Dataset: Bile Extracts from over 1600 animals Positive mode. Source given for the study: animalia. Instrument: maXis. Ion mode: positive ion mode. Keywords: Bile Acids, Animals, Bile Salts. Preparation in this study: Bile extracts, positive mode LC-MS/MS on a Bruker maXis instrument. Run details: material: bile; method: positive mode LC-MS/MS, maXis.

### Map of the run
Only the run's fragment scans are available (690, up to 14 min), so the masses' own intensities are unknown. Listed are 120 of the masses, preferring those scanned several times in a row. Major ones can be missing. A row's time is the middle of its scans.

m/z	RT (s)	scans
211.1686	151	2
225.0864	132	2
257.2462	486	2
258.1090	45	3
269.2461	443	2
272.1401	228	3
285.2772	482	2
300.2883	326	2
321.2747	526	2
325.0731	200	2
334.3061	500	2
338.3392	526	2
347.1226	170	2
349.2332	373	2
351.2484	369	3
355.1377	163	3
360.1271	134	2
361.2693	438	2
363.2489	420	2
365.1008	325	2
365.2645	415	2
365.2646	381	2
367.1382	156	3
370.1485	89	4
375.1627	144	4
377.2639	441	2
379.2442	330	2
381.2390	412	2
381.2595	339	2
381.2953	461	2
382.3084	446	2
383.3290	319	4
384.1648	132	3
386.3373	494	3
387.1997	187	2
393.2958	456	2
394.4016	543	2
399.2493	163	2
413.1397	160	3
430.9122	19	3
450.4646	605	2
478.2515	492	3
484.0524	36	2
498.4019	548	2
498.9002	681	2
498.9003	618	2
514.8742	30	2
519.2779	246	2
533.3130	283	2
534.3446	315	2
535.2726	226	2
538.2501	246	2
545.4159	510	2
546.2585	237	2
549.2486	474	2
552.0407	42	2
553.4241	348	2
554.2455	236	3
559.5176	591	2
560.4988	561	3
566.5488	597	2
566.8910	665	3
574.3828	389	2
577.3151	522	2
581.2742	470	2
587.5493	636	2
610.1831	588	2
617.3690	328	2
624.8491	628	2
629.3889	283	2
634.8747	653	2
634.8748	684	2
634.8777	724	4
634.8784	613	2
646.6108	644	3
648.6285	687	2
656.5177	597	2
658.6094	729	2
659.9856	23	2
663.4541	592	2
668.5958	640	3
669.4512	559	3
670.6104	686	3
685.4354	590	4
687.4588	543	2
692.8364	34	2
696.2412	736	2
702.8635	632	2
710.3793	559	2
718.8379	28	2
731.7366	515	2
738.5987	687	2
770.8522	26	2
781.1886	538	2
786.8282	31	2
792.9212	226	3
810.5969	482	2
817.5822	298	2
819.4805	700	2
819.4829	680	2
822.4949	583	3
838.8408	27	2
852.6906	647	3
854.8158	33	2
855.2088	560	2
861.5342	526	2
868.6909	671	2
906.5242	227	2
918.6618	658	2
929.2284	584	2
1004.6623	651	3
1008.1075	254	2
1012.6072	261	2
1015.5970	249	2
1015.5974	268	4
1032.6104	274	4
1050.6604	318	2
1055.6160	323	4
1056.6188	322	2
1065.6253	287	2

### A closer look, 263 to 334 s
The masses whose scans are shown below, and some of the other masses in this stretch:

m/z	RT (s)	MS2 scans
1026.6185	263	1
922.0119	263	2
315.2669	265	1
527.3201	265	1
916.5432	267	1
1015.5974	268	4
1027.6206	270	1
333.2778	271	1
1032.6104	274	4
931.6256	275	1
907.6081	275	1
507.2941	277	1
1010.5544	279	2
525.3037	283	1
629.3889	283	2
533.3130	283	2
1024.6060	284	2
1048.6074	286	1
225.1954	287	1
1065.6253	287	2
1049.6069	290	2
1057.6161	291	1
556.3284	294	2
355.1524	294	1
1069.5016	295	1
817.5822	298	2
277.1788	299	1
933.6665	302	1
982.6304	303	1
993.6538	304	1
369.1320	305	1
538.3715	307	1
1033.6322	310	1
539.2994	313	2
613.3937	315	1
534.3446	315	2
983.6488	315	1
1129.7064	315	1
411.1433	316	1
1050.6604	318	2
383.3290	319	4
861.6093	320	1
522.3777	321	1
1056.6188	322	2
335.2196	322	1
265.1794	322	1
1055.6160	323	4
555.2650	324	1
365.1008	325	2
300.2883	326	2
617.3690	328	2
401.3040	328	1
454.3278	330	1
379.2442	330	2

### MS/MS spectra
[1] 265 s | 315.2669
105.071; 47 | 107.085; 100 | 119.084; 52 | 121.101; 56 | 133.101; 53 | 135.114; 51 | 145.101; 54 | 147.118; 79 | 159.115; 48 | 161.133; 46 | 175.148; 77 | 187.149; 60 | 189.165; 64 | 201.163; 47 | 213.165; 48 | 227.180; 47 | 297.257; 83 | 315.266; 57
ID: The ion is C22H35O+. (p = 0.99).
Peaks: m/z 105.071 C8H9+; m/z 107.085 C8H11+; m/z 119.084 C9H11+ loss of C13H24O; m/z 121.101 C9H13+ loss of C13H22O; m/z 133.101 C10H13+ loss of C12H22O; m/z 145.101 C11H13+ loss of C11H22O; m/z 147.118 C11H15+ loss of C11H20O; m/z 159.115 C12H15+ loss of C10H20O; m/z 161.133 C12H17+ loss of C10H18O; m/z 175.148 C13H19+ loss of C9H16O; m/z 187.149 C14H19+ loss of C8H16O; m/z 189.165 C14H21+ loss of C8H14O; m/z 201.163 C15H21+ loss of C7H14O; m/z 213.165 C16H21+ loss of C6H14O; m/z 227.180 C17H23+ loss of C5H12O; m/z 297.257 C22H33+ loss of H2O; m/z 315.266 C22H35O+ precursor

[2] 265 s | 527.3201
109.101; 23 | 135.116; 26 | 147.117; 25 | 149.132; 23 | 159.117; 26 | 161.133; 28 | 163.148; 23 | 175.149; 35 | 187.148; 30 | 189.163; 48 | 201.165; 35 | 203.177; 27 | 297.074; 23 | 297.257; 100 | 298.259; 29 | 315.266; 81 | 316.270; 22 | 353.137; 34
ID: Likely formula C28H46O9 ([M+H]+, ion C28H47O9+). (p = 0.86). Class: Steroids and steroid derivatives.
Peaks: m/z 109.101 C8H13+; m/z 135.116 C10H15+; m/z 147.117 C11H15+; m/z 149.132 C11H17+; m/z 159.117 C12H15+; m/z 161.133 C12H17+; m/z 163.148 C12H19+; m/z 175.149 C13H19+; m/z 187.148 C14H19+; m/z 189.163 C14H21+; m/z 201.165 C15H21+; m/z 203.177 C15H23+; m/z 297.257 C22H33+; m/z 315.266 C22H35O+

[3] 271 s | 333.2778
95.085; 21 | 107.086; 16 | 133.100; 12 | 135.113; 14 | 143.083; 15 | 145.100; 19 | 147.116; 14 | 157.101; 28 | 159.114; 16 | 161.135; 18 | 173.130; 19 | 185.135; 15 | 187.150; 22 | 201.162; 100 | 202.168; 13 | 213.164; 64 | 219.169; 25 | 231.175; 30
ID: The ion is C22H37O2+. (p = 0.98).
Peaks: m/z 95.085 C7H11+; m/z 107.086 C8H11+; m/z 133.100 C10H13+; m/z 145.100 C11H13+ loss of C11H24O2; m/z 147.116 C11H15+ loss of C11H22O2; m/z 157.101 C12H13+; m/z 187.150 C14H19+ loss of C8H18O2; m/z 201.162 C15H21+ loss of C7H16O2; m/z 231.175 C16H23O+ loss of C6H14O
Ranked candidates for C22H36O2 [M+H]+: Ganaxolone, CC(=O)C1CCC2C3CCC4CC(C)(O)CCC4(C)C3CCC12C (0.27); not listed (0.73)

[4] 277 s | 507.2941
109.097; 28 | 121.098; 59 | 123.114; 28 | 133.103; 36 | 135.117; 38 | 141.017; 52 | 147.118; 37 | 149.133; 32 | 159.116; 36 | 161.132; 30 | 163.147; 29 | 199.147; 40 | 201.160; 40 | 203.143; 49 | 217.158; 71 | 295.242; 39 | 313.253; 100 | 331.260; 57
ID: Tentative composition C28H43O8+. (p = 0.56).
Peaks: m/z 135.117 C10H15+; m/z 141.017 C6H5O4+; m/z 149.133 C11H17+; m/z 159.116 C12H15+; m/z 161.132 C12H17+; m/z 163.147 C12H19+; m/z 199.147 C15H19+; m/z 203.143 C14H19O+; m/z 217.158 C15H21O+; m/z 295.242 C22H31+; m/z 313.253 C22H33O+ loss of C6H10O7; m/z 331.260 C22H35O2+ loss of C6H8O6

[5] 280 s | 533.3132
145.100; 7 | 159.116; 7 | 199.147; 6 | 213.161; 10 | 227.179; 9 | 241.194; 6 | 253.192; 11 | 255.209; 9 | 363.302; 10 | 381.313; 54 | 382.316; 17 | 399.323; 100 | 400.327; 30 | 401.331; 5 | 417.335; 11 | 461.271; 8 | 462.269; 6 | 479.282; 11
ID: The ion is C27H49O8S+. A better scan would help confirm this. Some main peaks are unassigned, so the spectrum may be mixed.

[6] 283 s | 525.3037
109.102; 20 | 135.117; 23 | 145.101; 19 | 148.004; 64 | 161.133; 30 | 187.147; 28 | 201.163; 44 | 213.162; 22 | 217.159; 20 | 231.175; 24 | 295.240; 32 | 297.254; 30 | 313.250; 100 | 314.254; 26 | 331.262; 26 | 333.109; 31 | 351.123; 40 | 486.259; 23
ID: Tentative composition C28H45O9+. (p = 0.90).
Peaks: m/z 109.102 C8H13+; m/z 135.117 C10H15+; m/z 145.101 C11H13+; m/z 161.133 C12H17+; m/z 187.147 C14H19+; m/z 201.163 C15H21+; m/z 213.162 C16H21+; m/z 217.159 C15H21O+; m/z 231.175 C16H23O+; m/z 295.240 C22H31+; m/z 313.250 C22H33O+; m/z 331.262 C22H35O2+ loss of C6H10O7

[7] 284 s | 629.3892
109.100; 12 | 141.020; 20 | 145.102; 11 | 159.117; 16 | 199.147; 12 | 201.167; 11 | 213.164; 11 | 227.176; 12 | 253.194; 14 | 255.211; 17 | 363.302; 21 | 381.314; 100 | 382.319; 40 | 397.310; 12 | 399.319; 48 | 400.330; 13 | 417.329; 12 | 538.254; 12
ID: Likely formula C33H56O11 ([M+H]+, ion C33H57O11+).

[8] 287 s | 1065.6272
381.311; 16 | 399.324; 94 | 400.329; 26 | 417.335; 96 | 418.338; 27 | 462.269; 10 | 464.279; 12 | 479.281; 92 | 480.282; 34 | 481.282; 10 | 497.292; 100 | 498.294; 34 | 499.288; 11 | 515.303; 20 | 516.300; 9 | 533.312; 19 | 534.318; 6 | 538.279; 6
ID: The ion is C54H97O16S2+. (p = 1.00). Class: Steroids and steroid derivatives.
Peaks: m/z 381.311 C27H41O+; m/z 399.324 C27H43O2+; m/z 417.335 C27H45O3+
Ranked candidates for C27H48O8S [2M+H]+: 5b-Cyprinol sulfate, CC(CCCC(CO)COS(=O)(=O)O)C1CCC2C3C(O)CC4CC(O)CCC4(C)C3CC(O)C12C (0.24); CC(CCCC(CO)COS(=O)(=O)O)C1CCC2C3C(O)CC4CC(O)CCC4(C)C3C(O)CC12C (0.07); CC(CCCC(C)(O)COS(=O)(=O)O)C1CCC2C3C(O)CC4CC(O)CCC4(C)C3CC(O)C12C (0.03); not listed (0.66)

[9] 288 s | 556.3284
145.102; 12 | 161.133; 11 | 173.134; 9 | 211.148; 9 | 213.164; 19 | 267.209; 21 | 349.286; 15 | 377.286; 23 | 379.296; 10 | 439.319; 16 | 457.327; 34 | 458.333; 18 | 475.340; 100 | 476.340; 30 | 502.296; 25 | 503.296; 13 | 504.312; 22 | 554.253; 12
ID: Tentatively CC(CCC(O)C(C)C(=O)NCCS(=O)(=O)O)C1CCC2C3C(O)CC4CC(O)CCC4(C)C3CC(O)C12C or a related isomer (C29H51NO8S, [M+H-H2O]+). (p = 0.64). Class: Steroids and steroid derivatives. A better scan would help confirm this.
Peaks: m/z 145.102 C11H13+; m/z 161.133 C12H17+; m/z 173.134 C10H21S+; m/z 211.148 C16H19+; m/z 213.164 C16H21+; m/z 267.209 C20H27+; m/z 349.286 C26H37+; m/z 379.296 C27H39O+; m/z 457.327 C29H45O4+; m/z 458.333 C25H48NO4S+ loss of C4H2O3; m/z 475.340 C29H47O5+ loss of H3NO2S; m/z 502.296 C29H44NO4S+ loss of 3 H2O

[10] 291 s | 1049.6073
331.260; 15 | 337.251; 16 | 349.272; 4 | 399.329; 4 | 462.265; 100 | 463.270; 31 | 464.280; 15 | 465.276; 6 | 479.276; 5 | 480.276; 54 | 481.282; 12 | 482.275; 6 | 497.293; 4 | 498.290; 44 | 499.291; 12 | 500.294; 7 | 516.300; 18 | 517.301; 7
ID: Tentative composition C52H93N2O15S2+. This ion alone may not settle the call. (p = 0.53).
Peaks: m/z 399.329 C24H47O2S+

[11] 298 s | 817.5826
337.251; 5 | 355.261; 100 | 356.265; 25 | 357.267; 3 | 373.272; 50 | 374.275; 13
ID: The ion is C48H81O10+. (p = 1.00). Class: Steroids and steroid derivatives.
Peaks: m/z 337.251 C24H33O+; m/z 355.261 C24H35O2+; m/z 373.272 C24H37O3+

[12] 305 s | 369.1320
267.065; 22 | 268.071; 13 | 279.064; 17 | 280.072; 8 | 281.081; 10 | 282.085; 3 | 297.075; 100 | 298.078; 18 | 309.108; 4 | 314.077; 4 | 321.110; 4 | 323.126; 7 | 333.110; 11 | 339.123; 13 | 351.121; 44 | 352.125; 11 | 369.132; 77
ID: Likely formula C21H20O6 ([M+H]+, ion C21H21O6+). (p = 0.93).
Peaks: m/z 267.065 C16H11O4+ loss of C5H10O2; m/z 279.064 C17H11O4+ loss of C4H10O2; m/z 281.081 C17H13O4+ loss of C4H8O2; m/z 297.075 C17H13O5+ loss of C4H8O; m/z 323.126 C20H19O4+ loss of CH2O2; m/z 333.110 C21H17O4+ loss of 2 H2O; m/z 339.123 C20H19O5+ loss of CH2O; m/z 351.121 C21H19O5+ loss of H2O; m/z 369.132 C21H21O6+ precursor

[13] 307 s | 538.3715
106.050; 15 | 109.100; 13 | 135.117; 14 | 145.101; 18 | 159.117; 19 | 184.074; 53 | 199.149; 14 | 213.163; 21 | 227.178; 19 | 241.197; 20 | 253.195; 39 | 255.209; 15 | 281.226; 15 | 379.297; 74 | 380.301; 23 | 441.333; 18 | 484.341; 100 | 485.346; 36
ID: Losses from the precursor: 3 H2O to 484.341. Tentative formulas, best first: C30H52NO7+ 0.59. The first would be C30H51NO7 as [M+H]+. Assuming C30H52NO7+: fragments: 484.341 C30H46NO4+, 441.333 C29H45O3+, 379.297 C27H39O+, 281.226 C21H29+, 255.209 C19H27+, 253.195 C19H25+, 241.197 C18H25+, 227.178 C17H23+, 213.163 C16H21+, 199.149 C15H19+, 159.117 C12H15+, 145.101 C11H13+, 135.117 C10H15+, 109.100 C8H13+, 106.050 C3H8NO3+. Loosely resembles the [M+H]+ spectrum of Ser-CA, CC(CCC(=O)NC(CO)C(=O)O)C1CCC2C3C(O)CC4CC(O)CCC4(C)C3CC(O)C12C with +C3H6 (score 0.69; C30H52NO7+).

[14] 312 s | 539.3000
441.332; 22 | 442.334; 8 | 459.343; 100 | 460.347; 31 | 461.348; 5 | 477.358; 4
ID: Likely formula C27H48O7S ([M+Na]+, ion C27H48NaO7S+). (p = 0.91). Class: Steroids and steroid derivatives. A better scan would help confirm this.
Peaks: m/z 441.332 C27H46NaO3+ loss of H2O4S; m/z 459.343 C27H48NaO4+ loss of SO3
Ranked candidates for C27H48O7S [M+Na]+: CC(CO)CCCC(C)C1CCC2C3C(O)CC4C(O)C(OS(=O)(=O)O)CCC4(C)C3CCC12C (0.06); CC(C)C(CCC(C)C1CC(O)C2C3CC(O)C4CC(O)CCC4(C)C3CCC12C)OS(=O)(=O)O (0.06); not listed (0.88)

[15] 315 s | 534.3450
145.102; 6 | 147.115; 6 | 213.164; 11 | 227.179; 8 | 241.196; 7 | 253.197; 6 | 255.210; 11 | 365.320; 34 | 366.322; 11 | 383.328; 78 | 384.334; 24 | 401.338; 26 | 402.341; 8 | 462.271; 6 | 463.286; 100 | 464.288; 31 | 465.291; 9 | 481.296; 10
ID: Comes out with scan 14, and the two masses fit one molecule, C27H48O7S, as [M+Na]+ there and [M+NH4]+ here. That would make the ion C27H52NO7S+.

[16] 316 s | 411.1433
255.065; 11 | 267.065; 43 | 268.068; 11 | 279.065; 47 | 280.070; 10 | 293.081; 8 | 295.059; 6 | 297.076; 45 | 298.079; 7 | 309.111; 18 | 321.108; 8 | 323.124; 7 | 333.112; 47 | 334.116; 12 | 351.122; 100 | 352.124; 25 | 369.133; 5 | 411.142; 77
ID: Likely formula C23H22O7 ([M+H]+, ion C23H23O7+). (p = 0.90).
Peaks: m/z 255.065 C15H11O4+ loss of C8H12O3; m/z 267.065 C16H11O4+ loss of C7H12O3; m/z 279.065 C17H11O4+ loss of C6H12O3; m/z 293.081 C18H13O4+ loss of C5H10O3; m/z 295.059 C17H11O5+ loss of C6H12O2; m/z 297.076 C17H13O5+ loss of C6H10O2; m/z 309.111 C19H17O4+ loss of C4H6O3; m/z 323.124 C20H19O4+ loss of C3H4O3; m/z 333.112 C21H17O4+ loss of C2H6O3; m/z 351.122 C21H19O5+ loss of C2H4O2; m/z 369.133 C21H21O6+ loss of C2H2O; m/z 411.142 C23H23O7+ precursor
Ranked candidates for C23H22O7 [M+H]+: CC(=O)OC(C1COc2cc(O)c3c(=O)cc(-c4ccccc4)oc3c21)C(C)(C)O (0.14); not listed (0.86)

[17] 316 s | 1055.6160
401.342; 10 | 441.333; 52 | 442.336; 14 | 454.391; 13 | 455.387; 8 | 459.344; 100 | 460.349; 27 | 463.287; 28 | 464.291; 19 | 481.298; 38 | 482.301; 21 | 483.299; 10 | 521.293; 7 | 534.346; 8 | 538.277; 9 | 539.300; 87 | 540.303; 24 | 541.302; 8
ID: Tentative composition C54H96NaO14S2+. (p = 0.65)

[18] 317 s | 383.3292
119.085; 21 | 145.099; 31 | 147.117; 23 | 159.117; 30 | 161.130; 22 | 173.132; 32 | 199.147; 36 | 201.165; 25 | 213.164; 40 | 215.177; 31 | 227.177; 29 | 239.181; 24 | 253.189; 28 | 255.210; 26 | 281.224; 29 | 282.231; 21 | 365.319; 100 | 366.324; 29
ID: The ion is C27H43O+. (p = 1.00). Class: Steroids and steroid derivatives.
Peaks: m/z 119.085 C9H11+; m/z 147.117 C11H15+; m/z 159.117 C12H15+; m/z 173.132 C13H17+; m/z 199.147 C15H19+ loss of C12H24O; m/z 201.165 C15H21+ loss of C12H22O; m/z 213.164 C16H21+ loss of C11H22O; m/z 215.177 C16H23+ loss of C11H20O; m/z 227.177 C17H23+ loss of C10H20O; m/z 239.181 C18H23+ loss of C9H20O; m/z 255.210 C19H27+ loss of C8H16O; m/z 281.224 C21H29+ loss of C6H14O; m/z 365.319 C27H41+ loss of H2O

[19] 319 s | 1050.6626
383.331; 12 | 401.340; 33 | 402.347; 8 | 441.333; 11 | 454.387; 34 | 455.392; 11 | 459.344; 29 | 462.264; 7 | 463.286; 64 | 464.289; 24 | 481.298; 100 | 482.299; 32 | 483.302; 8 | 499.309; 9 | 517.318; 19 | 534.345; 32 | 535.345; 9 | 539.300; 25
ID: Appears at about the same time as scan 14, and the two masses fit one molecule, C27H48O7S, as [M+Na]+ there and [2M+NH4]+ here. The ion is then C54H100NO14S2+.
Peaks: m/z 401.340 C27H45O2+; m/z 441.333 C29H45O3+; m/z 454.387 C27H52NO4+; m/z 459.344 C29H47O4+

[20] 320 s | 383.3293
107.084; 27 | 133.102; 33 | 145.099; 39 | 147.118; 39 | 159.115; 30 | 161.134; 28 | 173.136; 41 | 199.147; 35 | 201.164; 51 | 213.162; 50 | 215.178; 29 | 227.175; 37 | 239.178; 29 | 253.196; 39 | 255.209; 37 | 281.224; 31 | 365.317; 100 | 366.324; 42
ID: Likely formula C27H46O3 ([M+H-2H2O]+, ion C27H43O+). (p = 0.90). Class: Steroids and steroid derivatives.
Peaks: m/z 107.084 C8H11+; m/z 133.102 C10H13+; m/z 147.118 C11H15+; m/z 199.147 C15H19+ loss of C12H24O; m/z 201.164 C15H21+ loss of C12H22O; m/z 213.162 C16H21+ loss of C11H22O; m/z 215.178 C16H23+ loss of C11H20O; m/z 239.178 C18H23+ loss of C9H20O; m/z 253.196 C19H25+ loss of C8H18O; m/z 255.209 C19H27+ loss of C8H16O; m/z 281.224 C21H29+ loss of C6H14O; m/z 365.317 C27H41+ loss of H2O

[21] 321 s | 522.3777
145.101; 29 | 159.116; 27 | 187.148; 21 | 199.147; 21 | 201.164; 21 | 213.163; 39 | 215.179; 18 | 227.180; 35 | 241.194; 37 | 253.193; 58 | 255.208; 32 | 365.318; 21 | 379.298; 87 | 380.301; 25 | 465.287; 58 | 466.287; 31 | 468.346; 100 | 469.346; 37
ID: Likely formula C30H51NO6 ([M+H]+, ion C30H52NO6+). (p = 0.89). Class: Steroids and steroid derivatives.
Peaks: m/z 145.101 C11H13+; m/z 159.116 C12H15+; m/z 187.148 C14H19+; m/z 199.147 C15H19+; m/z 201.164 C15H21+; m/z 213.163 C16H21+; m/z 215.179 C16H23+; m/z 227.180 C17H23+; m/z 241.194 C18H25+; m/z 253.193 C19H25+; m/z 365.318 C27H41+; m/z 379.298 C27H39O+; m/z 468.346 C30H46NO3+ loss of 3 H2O

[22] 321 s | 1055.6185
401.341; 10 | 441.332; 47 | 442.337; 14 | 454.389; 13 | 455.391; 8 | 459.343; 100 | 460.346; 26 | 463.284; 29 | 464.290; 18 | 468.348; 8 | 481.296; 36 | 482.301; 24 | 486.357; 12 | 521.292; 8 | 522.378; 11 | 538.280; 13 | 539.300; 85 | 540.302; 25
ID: Tentative composition C54H96NaO14S2+. (p = 0.65)

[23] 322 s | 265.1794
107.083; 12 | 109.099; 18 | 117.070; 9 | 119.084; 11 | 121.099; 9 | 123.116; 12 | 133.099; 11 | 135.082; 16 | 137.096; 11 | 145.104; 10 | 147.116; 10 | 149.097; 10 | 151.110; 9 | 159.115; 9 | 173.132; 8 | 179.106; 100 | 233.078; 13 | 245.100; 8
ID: The ion is C16H25O3+. (p = 0.93).
Peaks: m/z 117.070 C9H9+ loss of C7H16O3; m/z 123.116 C9H15+ loss of C7H10O3; m/z 135.082 C9H11O+ loss of C7H14O2; m/z 137.096 C9H13O+ loss of C7H12O2; m/z 147.116 C11H15+ loss of C5H10O3; m/z 149.097 C10H13O+ loss of C6H12O2; m/z 151.110 C10H15O+ loss of C6H10O2; m/z 159.115 C12H15+ loss of C4H10O3; m/z 173.132 C13H17+ loss of C3H8O3; m/z 179.106 C11H15O2+ loss of C5H10O

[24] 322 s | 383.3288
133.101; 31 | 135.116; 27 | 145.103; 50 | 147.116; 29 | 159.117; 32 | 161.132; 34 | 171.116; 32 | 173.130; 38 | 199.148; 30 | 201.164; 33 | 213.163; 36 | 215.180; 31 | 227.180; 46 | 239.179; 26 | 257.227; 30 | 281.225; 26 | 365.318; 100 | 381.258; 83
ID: The ion is C27H43O+. (p = 0.97). Class: Steroids and steroid derivatives.
Peaks: m/z 133.101 C10H13+; m/z 135.116 C10H15+; m/z 147.116 C11H15+; m/z 159.117 C12H15+; m/z 161.132 C12H17+; m/z 171.116 C13H15+; m/z 199.148 C15H19+ loss of C12H24O; m/z 201.164 C15H21+ loss of C12H22O; m/z 213.163 C16H21+ loss of C11H22O; m/z 215.180 C16H23+ loss of C11H20O; m/z 227.180 C17H23+ loss of C10H20O; m/z 239.179 C18H23+ loss of C9H20O; m/z 257.227 C19H29+ loss of C8H14O; m/z 281.225 C21H29+ loss of C6H14O; m/z 365.318 C27H41+ loss of H2O

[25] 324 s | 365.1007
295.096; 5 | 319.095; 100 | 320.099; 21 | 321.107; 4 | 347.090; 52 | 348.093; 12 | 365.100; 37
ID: Likely formula C21H16O6 ([M+H]+, ion C21H17O6+). (p = 0.88).
Peaks: m/z 295.096 C18H15O4+ loss of C3H2O2; m/z 319.095 C20H15O4+ loss of CH2O2; m/z 347.090 C21H15O5+ loss of H2O; m/z 365.100 C21H17O6+ precursor
Ranked candidates for C21H16O6 [M+H]+: COc1cccc(-c2coc3cc4oc(=O)c(CC(=O)O)c(C)c4cc23)c1 (0.06); COc1ccc(-c2coc3cc4oc(=O)c(CC(=O)O)c(C)c4cc23)cc1 (0.06); not listed (0.88)

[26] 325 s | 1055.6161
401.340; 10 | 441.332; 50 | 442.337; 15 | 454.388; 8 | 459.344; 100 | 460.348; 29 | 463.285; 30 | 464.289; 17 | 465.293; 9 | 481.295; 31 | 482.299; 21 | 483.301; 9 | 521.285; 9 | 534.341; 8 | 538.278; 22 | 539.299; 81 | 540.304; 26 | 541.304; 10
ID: Tentative composition C54H96NaO14S2+. (p = 0.65).
Peaks: m/z 465.293 C28H42NaO4+

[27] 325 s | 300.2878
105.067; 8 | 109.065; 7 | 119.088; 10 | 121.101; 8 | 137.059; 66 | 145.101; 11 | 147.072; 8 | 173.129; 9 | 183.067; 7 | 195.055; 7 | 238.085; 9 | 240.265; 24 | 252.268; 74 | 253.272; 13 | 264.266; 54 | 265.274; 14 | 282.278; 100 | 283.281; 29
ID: The ion is C18H38NO2+. (p = 1.00).
Peaks: m/z 109.065 C7H9O+; m/z 121.101 C9H13+; m/z 252.268 C17H34N+ loss of CH4O2; m/z 264.266 C18H34N+ loss of 2 H2O; m/z 282.278 C18H36NO+ loss of H2O

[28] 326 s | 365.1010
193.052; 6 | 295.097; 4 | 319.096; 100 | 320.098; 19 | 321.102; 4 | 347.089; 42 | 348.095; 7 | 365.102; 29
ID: Likely formula C21H16O6 ([M+H]+, ion C21H17O6+). (p = 0.86).
Peaks: m/z 319.096 C20H15O4+ loss of CH2O2; m/z 347.089 C21H15O5+ loss of H2O; m/z 365.102 C21H17O6+ precursor
Ranked candidates for C21H16O6 [M+H]+: COc1cccc(-c2coc3cc4oc(=O)c(CC(=O)O)c(C)c4cc23)c1 (0.06); COc1ccc(-c2coc3cc4oc(=O)c(CC(=O)O)c(C)c4cc23)cc1 (0.06); not listed (0.88)

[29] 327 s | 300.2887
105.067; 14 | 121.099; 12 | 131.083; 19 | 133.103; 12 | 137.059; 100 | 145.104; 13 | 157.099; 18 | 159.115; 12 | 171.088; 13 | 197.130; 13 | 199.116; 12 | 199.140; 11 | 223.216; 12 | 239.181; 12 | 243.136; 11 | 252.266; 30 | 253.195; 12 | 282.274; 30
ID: Tentative composition C18H38NO2+. Some main peaks are unassigned, so the spectrum may be mixed.

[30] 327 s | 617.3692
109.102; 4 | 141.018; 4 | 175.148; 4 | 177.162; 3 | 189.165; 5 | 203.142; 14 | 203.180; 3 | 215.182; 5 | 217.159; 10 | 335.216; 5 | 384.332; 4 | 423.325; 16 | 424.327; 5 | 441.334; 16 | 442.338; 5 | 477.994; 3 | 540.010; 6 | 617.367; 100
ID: Likely formula C33H54O9 ([M+Na]+, ion C33H54NaO9+). A better scan would help confirm this. (p = 0.81).
Peaks: m/z 109.102 C8H13+; m/z 141.018 C6H5O4+; m/z 175.148 C13H19+; m/z 189.165 C14H21+; m/z 203.142 C14H19O+; m/z 203.180 C15H23+; m/z 217.159 C15H21O+; m/z 335.216 C18H32NaO4+; m/z 441.334 C27H46NaO3+ loss of C6H8O6; m/z 617.367 C33H54NaO9+ precursor

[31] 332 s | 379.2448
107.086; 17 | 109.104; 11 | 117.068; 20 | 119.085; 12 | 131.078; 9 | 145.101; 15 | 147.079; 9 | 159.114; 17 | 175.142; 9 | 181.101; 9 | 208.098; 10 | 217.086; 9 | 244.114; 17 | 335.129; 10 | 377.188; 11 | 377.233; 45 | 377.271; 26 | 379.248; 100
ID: Tentative composition C20H36NaO5+. This ion alone may not settle the call.

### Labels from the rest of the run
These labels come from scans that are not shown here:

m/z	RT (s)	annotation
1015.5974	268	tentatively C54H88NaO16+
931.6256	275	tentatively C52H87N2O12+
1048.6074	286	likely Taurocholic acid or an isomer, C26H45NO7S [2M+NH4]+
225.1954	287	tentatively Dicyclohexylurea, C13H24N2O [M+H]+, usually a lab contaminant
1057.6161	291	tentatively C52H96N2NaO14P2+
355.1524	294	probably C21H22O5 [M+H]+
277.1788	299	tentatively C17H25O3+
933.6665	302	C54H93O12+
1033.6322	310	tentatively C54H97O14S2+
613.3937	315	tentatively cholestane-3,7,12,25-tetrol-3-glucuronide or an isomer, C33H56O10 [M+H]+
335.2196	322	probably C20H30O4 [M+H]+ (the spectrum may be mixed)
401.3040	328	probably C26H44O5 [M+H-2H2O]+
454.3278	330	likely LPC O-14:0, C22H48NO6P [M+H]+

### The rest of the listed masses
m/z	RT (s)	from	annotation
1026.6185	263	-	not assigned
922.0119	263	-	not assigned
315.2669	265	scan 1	C22H35O+
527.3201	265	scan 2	probably C28H46O9 [M+H]+
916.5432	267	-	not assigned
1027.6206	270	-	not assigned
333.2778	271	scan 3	C22H37O2+
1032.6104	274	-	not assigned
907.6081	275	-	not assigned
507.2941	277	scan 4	tentatively C28H43O8+
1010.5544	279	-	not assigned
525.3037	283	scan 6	tentatively C28H45O9+
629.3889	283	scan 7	probably C33H56O11 [M+H]+
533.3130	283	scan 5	probably C27H49O8S+ (the spectrum may be mixed)
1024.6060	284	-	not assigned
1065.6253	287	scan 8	C54H97O16S2+
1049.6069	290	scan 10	tentatively C52H93N2O15S2+
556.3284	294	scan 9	tentatively CC(CCC(O)C(C)C(=O)NCCS(=O)(=O)O)C1CCC2C3C(O)CC4CC(O)CCC4(C)C3CC(O)C12C or an isomer, C29H51NO8S [M+H-H2O]+
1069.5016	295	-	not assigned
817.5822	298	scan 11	C48H81O10+
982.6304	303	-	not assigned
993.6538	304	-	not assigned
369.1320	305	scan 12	probably C21H20O6 [M+H]+
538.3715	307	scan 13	not assigned
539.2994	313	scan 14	probably C27H48O7S [M+Na]+
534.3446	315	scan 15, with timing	probably [M+NH4]+ of the molecule that gives 539.2994 (C27H48O7S)
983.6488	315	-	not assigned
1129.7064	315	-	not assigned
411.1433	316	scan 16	probably C23H22O7 [M+H]+
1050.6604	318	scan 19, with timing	probably [2M+NH4]+ of the molecule that gives 539.2994 (C27H48O7S)
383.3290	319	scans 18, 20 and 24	probably C27H46O3 [M+H-2H2O]+
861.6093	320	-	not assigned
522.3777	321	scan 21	probably C30H51NO6 [M+H]+
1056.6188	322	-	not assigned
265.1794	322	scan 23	C16H25O3+
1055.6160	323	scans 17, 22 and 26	tentatively C54H96NaO14S2+
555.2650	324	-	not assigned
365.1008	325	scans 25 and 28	probably C21H16O6 [M+H]+
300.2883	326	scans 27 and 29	C18H38NO2+
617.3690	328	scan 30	probably C33H54O9 [M+Na]+
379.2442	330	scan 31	tentatively C20H36NaO5+

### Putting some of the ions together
- At 313 s, 3 masses probably come from one molecule, C27H48O7S: 539.2994 [M+Na]+, 534.3446 [M+NH4]+ and 1050.6604 [2M+NH4]+.